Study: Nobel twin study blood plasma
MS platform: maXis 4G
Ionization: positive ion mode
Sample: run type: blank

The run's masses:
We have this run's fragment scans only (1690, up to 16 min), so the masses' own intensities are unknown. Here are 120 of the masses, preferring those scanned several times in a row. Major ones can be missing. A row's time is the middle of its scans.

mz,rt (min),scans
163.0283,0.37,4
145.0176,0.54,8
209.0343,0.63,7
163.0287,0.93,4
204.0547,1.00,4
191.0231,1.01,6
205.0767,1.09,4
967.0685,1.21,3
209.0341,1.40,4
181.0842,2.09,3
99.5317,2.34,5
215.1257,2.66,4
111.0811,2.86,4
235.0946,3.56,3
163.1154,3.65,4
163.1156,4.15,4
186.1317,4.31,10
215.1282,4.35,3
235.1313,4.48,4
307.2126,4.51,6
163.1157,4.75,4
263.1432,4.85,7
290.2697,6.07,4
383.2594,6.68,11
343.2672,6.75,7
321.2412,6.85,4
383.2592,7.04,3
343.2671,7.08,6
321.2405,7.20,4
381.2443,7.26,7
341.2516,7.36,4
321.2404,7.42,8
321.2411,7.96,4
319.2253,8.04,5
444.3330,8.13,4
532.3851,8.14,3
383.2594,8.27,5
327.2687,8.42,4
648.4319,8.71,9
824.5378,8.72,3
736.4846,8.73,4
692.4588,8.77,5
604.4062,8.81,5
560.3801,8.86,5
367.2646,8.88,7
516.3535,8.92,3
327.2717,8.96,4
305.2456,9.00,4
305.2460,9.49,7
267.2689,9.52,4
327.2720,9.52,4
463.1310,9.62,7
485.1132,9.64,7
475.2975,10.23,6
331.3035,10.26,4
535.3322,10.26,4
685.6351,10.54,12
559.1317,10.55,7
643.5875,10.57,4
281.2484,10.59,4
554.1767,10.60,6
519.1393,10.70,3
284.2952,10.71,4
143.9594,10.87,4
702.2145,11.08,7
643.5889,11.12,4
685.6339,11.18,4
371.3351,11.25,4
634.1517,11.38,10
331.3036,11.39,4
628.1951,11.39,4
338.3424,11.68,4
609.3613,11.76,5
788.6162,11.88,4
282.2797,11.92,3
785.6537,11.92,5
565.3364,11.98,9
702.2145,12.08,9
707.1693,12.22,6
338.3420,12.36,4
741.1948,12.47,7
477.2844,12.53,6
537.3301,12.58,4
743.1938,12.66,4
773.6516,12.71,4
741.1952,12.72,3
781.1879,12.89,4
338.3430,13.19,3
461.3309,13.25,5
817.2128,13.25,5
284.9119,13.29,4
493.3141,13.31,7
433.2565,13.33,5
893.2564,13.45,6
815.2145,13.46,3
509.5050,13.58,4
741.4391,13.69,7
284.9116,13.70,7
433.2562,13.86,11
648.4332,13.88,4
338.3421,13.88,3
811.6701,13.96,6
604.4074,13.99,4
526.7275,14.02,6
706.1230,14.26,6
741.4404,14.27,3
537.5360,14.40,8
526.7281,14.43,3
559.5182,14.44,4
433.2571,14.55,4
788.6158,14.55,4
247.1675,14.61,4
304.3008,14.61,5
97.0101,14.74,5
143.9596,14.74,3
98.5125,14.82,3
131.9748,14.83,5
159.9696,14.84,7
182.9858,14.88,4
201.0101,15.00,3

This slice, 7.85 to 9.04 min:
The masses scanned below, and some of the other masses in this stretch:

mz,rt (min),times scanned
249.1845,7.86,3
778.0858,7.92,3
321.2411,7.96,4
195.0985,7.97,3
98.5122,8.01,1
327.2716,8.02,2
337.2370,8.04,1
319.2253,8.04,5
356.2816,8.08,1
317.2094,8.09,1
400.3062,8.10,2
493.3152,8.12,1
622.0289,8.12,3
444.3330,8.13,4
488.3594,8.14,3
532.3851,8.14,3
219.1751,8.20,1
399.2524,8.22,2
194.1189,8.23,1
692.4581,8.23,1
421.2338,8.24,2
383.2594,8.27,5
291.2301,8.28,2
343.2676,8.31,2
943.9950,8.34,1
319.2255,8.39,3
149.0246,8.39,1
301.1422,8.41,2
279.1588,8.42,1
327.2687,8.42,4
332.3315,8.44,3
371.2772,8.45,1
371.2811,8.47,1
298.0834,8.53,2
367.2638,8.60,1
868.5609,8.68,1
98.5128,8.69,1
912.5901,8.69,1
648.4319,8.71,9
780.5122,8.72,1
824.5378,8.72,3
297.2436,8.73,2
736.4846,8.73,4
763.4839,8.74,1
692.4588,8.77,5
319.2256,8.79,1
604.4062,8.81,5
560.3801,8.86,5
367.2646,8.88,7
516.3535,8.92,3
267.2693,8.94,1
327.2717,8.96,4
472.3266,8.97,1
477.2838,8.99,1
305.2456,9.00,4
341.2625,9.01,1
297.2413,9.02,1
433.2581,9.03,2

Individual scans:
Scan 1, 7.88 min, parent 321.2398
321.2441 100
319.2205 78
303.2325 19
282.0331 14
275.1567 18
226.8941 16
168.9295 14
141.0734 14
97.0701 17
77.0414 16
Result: No formula scored well. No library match.

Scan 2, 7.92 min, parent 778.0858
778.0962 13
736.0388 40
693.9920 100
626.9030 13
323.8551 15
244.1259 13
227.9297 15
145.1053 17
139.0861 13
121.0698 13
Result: Losses from the precursor: C3H6 to 736.0388. No formula scored well. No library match.

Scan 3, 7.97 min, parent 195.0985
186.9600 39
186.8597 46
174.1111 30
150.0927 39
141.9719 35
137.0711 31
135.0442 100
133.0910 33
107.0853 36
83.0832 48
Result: Fragments with one fitting formula: 137.0711 C7H9N2O+. No formula scored well. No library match.

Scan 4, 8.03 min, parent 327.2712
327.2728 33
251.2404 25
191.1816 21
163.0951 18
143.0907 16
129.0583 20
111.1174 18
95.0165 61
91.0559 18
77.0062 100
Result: Fragments with one fitting formula: 111.1174 C8H15+. No formula scored well. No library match.

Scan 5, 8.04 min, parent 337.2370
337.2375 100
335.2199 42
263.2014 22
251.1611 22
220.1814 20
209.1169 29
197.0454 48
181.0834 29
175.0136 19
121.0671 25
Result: Best ion formula, uncertain: C20H33O4+. Some main peaks are unassigned, so the spectrum may be mixed.

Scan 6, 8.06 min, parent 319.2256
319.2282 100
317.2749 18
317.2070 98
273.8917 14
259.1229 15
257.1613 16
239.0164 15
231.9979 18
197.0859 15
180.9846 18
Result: Best ion formula, uncertain: C20H31O3+. A better scan would help confirm this. Some main peaks are unassigned, so the spectrum may be mixed.

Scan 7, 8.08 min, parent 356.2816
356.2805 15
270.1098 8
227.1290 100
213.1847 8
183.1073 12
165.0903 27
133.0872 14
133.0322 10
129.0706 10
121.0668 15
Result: Fragments with one fitting formula: 129.0706 C10H9+. No formula scored well. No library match.

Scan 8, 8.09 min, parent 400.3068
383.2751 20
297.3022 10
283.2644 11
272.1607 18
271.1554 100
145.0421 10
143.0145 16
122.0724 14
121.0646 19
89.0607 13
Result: Best ion formula, uncertain: C22H42NO5+. This spectrum alone may not be enough to confirm it. Confidence 0.61.
Peak assignments: 283.2644 = C18H35O2+; 271.1554 = C14H23O5+; 122.0724 = C8H10O+•; 121.0646 = C8H9O+
Candidates for C22H38O5 [M+NH4]+, with the chance of each: Triton X-45(n=4), CC(C)(C)CC(C)(C)c1ccc(OCCOCCOCCOCCO)cc1 0.30; something else 0.70

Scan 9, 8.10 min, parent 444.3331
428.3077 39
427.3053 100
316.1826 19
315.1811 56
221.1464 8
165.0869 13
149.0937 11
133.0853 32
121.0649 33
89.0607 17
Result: Losses from the precursor: NH3 to 427.3053. Fragments with one fitting formula: 121.0649 C8H9O+. No formula scored well. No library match.

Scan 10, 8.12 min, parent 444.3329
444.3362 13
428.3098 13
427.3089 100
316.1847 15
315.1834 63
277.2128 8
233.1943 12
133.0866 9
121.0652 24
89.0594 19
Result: Best ion formula, uncertain: C24H46NO6+.

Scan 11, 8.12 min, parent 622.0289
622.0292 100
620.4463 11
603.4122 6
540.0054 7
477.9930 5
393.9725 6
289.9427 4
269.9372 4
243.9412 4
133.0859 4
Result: No formula scored well. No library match.

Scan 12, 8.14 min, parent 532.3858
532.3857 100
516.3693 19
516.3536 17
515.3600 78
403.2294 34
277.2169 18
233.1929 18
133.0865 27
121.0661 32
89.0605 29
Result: Best ion formula, uncertain: C28H54NO8+. A better scan would help confirm this. Confidence 0.84.
Peak assignments: 532.3857 = C28H54NO8+ (precursor); 516.3536 = C27H50NO8+; 515.3600 = C28H51O8+; 277.2169 = C18H29O2+

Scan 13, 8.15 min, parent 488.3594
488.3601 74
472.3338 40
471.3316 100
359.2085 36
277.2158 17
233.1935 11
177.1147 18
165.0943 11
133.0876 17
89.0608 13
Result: [M+NH4]+ of C26H46O7, probably CC(C)(C)CC(C)(C)c1ccc(OCCOCCOCCOCCOCCOCCO)cc1. Confidence 0.73. Likely class: Benzene and substituted derivatives. A better scan would help confirm this.
Peak assignments: 488.3601 = C26H50NO7+ (precursor); 471.3316 = C26H47O7+
Candidates for C26H46O7 [M+NH4]+, with the chance of each: CC(C)(C)CC(C)(C)c1ccc(OCCOCCOCCOCCOCCOCCO)cc1 0.73; something else 0.27

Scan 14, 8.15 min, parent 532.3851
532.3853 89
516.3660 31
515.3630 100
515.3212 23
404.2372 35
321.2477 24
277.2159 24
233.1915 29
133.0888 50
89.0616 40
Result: Composition C28H54NO8+; not identified further. A better scan would help confirm this.

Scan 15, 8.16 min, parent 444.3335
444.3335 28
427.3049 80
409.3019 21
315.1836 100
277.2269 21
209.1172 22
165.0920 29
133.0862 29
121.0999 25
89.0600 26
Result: Fragments with one fitting formula: 133.0862 C6H13O3+, 89.0600 C4H9O2+. Possible markers: 133.0862 (polyethylene glycol unit), 89.0600 (polyethylene glycol unit). No formula scored well. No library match.

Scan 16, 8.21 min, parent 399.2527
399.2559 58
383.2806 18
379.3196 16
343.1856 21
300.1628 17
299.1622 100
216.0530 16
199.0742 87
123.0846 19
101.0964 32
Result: Fragments with one fitting formula: 101.0964 C6H13O+. No formula scored well. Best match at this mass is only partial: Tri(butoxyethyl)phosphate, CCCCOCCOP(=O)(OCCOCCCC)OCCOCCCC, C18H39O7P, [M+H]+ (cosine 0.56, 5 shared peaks).

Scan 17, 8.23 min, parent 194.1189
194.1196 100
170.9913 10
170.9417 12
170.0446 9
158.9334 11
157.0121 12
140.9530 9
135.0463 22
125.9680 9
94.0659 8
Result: Losses from the precursor: C3H9N to 135.0463. Fragments with one fitting formula: 94.0659 C6H8N+. No formula scored well. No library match.

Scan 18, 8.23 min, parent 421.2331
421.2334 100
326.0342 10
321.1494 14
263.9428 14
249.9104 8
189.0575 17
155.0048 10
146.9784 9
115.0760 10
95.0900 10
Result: Best ion formula, uncertain: C18H39NaO7P+. A better scan would help confirm this.

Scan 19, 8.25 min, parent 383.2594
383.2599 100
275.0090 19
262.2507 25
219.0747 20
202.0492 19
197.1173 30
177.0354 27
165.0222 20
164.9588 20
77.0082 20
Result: No formula scored well. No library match.

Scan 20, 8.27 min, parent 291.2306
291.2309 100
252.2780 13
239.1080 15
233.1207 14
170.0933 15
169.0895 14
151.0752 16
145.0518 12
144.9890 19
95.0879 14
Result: Best ion formula, uncertain: C19H31O2+. A better scan would help confirm this. Some main peaks are unassigned, so the spectrum may be mixed.

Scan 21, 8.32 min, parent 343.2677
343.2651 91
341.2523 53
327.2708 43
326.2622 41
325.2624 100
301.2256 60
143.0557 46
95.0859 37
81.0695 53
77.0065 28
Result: Fragments with one fitting formula: 95.0859 C7H11+, 81.0695 C6H9+. No formula scored well. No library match.

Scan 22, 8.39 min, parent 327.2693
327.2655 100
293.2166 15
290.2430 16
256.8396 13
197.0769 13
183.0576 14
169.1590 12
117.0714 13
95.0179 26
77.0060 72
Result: Fragments with one fitting formula: 169.1590 C11H21O+. No formula scored well. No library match.

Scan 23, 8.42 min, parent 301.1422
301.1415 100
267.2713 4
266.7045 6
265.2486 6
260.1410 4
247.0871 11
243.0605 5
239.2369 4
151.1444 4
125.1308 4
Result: Composition C16H22NaO4+; not identified further. A better scan would help confirm this.

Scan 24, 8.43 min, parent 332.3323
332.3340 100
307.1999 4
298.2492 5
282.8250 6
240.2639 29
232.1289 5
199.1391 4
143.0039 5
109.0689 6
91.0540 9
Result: Fragments with one fitting formula: 91.0540 C7H7+. Possible markers: 91.0540 (benzyl or tropylium). No formula scored well. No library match.

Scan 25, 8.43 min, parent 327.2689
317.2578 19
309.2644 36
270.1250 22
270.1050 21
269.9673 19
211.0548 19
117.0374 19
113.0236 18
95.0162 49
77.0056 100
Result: Fragments with one fitting formula: 113.0236 C5H5O3+. No formula scored well. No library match.

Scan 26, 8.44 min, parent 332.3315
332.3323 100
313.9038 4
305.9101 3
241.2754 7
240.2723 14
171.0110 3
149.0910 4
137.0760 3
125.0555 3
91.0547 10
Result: Best ion formula, uncertain: C23H42N+.

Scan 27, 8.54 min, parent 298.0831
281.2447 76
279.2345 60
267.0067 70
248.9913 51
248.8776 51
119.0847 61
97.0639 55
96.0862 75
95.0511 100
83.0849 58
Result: Fragments with one fitting formula: 119.0847 C9H11+, 83.0849 C6H11+. No formula scored well. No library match.

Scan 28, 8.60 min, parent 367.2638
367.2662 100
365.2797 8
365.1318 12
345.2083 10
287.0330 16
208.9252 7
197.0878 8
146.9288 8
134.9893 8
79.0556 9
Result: No formula scored well. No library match.

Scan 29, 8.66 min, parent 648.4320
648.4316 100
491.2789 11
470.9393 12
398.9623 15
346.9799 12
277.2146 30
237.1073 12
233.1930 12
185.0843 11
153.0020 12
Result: Best ion formula, uncertain: C33H62NO11+. This spectrum alone may not be enough to confirm it.

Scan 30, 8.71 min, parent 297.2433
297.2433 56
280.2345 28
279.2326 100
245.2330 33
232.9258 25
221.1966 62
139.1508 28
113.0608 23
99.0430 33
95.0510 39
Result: Best ion formula, uncertain: C18H33O3+. Some main peaks are unassigned, so the spectrum may be mixed.

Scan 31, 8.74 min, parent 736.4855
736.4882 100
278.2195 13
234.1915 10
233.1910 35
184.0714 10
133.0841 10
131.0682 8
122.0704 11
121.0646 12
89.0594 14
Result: Fragments with one fitting formula: 122.0704 C6H8N3+, 89.0594 C4H9O2+. Possible markers: 89.0594 (polyethylene glycol unit). No formula scored well. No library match.

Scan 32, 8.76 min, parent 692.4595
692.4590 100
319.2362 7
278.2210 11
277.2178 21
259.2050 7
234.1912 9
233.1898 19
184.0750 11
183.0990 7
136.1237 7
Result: No formula scored well. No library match.

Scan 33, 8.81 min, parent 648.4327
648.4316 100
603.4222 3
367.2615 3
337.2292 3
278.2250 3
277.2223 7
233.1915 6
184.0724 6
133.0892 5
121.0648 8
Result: Fragments with one fitting formula: 121.0648 C8H9O+. No formula scored well. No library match.

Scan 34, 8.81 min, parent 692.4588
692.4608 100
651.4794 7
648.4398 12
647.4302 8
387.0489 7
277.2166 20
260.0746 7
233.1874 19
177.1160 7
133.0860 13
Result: Fragments with one fitting formula: 133.0860 C6H13O3+. Possible markers: 133.0860 (polyethylene glycol unit). No formula scored well. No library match.

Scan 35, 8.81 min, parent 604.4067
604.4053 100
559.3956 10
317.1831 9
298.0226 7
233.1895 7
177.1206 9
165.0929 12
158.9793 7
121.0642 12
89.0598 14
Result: Best ion formula, uncertain: C31H58NO10+. This spectrum alone may not be enough to confirm it.

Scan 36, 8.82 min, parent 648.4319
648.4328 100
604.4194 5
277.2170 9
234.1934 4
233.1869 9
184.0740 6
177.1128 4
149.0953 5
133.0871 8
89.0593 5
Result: Fragments with one fitting formula: 89.0593 C4H9O2+. Possible markers: 89.0593 (polyethylene glycol unit). No formula scored well. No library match.

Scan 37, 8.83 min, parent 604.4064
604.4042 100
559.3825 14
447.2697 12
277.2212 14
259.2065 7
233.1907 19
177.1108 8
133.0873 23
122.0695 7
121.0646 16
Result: Losses from the precursor: CH3NO to 559.3825. No formula scored well. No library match.

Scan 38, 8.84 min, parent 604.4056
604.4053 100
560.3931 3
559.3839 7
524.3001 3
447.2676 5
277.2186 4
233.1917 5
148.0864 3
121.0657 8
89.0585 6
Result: Best ion formula, uncertain: C31H58NO10+. This spectrum alone may not be enough to confirm it.

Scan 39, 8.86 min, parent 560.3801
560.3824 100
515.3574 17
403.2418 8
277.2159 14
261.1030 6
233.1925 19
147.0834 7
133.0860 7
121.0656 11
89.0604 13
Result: Best ion formula, uncertain: C29H54NO9+. This spectrum alone may not be enough to confirm it.

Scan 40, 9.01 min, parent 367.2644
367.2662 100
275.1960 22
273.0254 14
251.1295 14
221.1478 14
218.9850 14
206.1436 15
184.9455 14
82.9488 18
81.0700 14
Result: Fragments with one fitting formula: 81.0700 C6H9+. No formula scored well. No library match.

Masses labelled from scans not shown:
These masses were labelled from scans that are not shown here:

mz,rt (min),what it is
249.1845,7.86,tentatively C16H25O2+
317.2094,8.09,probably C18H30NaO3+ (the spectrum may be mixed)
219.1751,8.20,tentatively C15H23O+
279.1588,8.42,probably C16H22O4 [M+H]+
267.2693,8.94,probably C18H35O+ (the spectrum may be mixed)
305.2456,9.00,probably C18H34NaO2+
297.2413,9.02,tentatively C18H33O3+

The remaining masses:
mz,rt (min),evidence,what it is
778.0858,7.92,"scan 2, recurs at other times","unlabelled (perhaps background, or a peak's tail)"
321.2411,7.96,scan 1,unlabelled
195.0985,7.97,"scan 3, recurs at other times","unlabelled (perhaps background, or a peak's tail)"
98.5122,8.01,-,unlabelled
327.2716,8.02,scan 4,unlabelled
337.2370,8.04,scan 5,tentatively C20H33O4+ (the spectrum may be mixed)
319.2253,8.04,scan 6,tentatively C20H31O3+ (the spectrum may be mixed)
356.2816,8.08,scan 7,unlabelled
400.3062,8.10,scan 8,tentatively C22H42NO5+
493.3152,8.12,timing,"probably [M+Na]+ of the molecule that gives 488.3594 (C26H46O7), usually a lab contaminant"
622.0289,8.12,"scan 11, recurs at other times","unlabelled (perhaps background, or a peak's tail)"
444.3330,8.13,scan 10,tentatively C24H46NO6+
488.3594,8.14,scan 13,"likely CC(C)(C)CC(C)(C)c1ccc(OCCOCCOCCOCCOCCOCCO)cc1, C26H46O7 [M+NH4]+, usually a lab contaminant"
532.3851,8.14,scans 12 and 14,tentatively C28H54NO8+
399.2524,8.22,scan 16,unlabelled
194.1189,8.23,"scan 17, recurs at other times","unlabelled (perhaps background, or a peak's tail)"
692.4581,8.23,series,"likely a PEG-type polymer or detergent, in a series with steps of C2H4O"
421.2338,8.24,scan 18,tentatively C18H39NaO7P+
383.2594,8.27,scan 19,unlabelled
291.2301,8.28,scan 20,tentatively C19H31O2+ (the spectrum may be mixed)
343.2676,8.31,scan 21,unlabelled
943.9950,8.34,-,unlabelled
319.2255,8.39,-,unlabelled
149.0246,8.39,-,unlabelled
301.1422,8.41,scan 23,probably C16H22NaO4+
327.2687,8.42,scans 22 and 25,unlabelled
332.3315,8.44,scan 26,tentatively C23H42N+
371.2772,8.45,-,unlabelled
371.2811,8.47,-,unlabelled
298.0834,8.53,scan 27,unlabelled
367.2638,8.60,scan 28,unlabelled
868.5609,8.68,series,"likely a PEG-type polymer or detergent, in a series with steps of C2H4O"
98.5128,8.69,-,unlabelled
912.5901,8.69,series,"likely a PEG-type polymer or detergent, in a series with steps of C2H4O"
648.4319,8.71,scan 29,"tentatively C33H62NO11+, in a PEG-type series, so probably a contaminant"
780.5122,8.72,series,"likely a PEG-type polymer or detergent, in a series with steps of C2H4O"
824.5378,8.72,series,"likely a PEG-type polymer or detergent, in a series with steps of C2H4O"
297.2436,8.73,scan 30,tentatively C18H33O3+ (the spectrum may be mixed)
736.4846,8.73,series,"likely a PEG-type polymer or detergent, in a series with steps of C2H4O"
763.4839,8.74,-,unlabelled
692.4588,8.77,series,"likely a PEG-type polymer or detergent, in a series with steps of C2H4O"
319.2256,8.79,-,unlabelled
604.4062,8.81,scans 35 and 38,"tentatively C31H58NO10+, in a PEG-type series, so probably a contaminant"
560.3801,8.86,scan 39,"tentatively C29H54NO9+, in a PEG-type series, so probably a contaminant"
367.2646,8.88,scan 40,unlabelled
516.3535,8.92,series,"likely a PEG-type polymer or detergent, in a series with steps of C2H4O"
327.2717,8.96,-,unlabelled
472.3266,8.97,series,"likely a PEG-type polymer or detergent, in a series with steps of C2H4O"
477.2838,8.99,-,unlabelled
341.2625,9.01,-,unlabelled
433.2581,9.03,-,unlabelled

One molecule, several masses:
- At 8.14 min, 2 masses probably come from one molecule, likely CC(C)(C)CC(C)(C)c1ccc(OCCOCCOCCOCCOCCOCCO)cc1 (C26H46O7), usually a lab contaminant: 488.3594 [M+NH4]+ and 493.3152 [M+Na]+.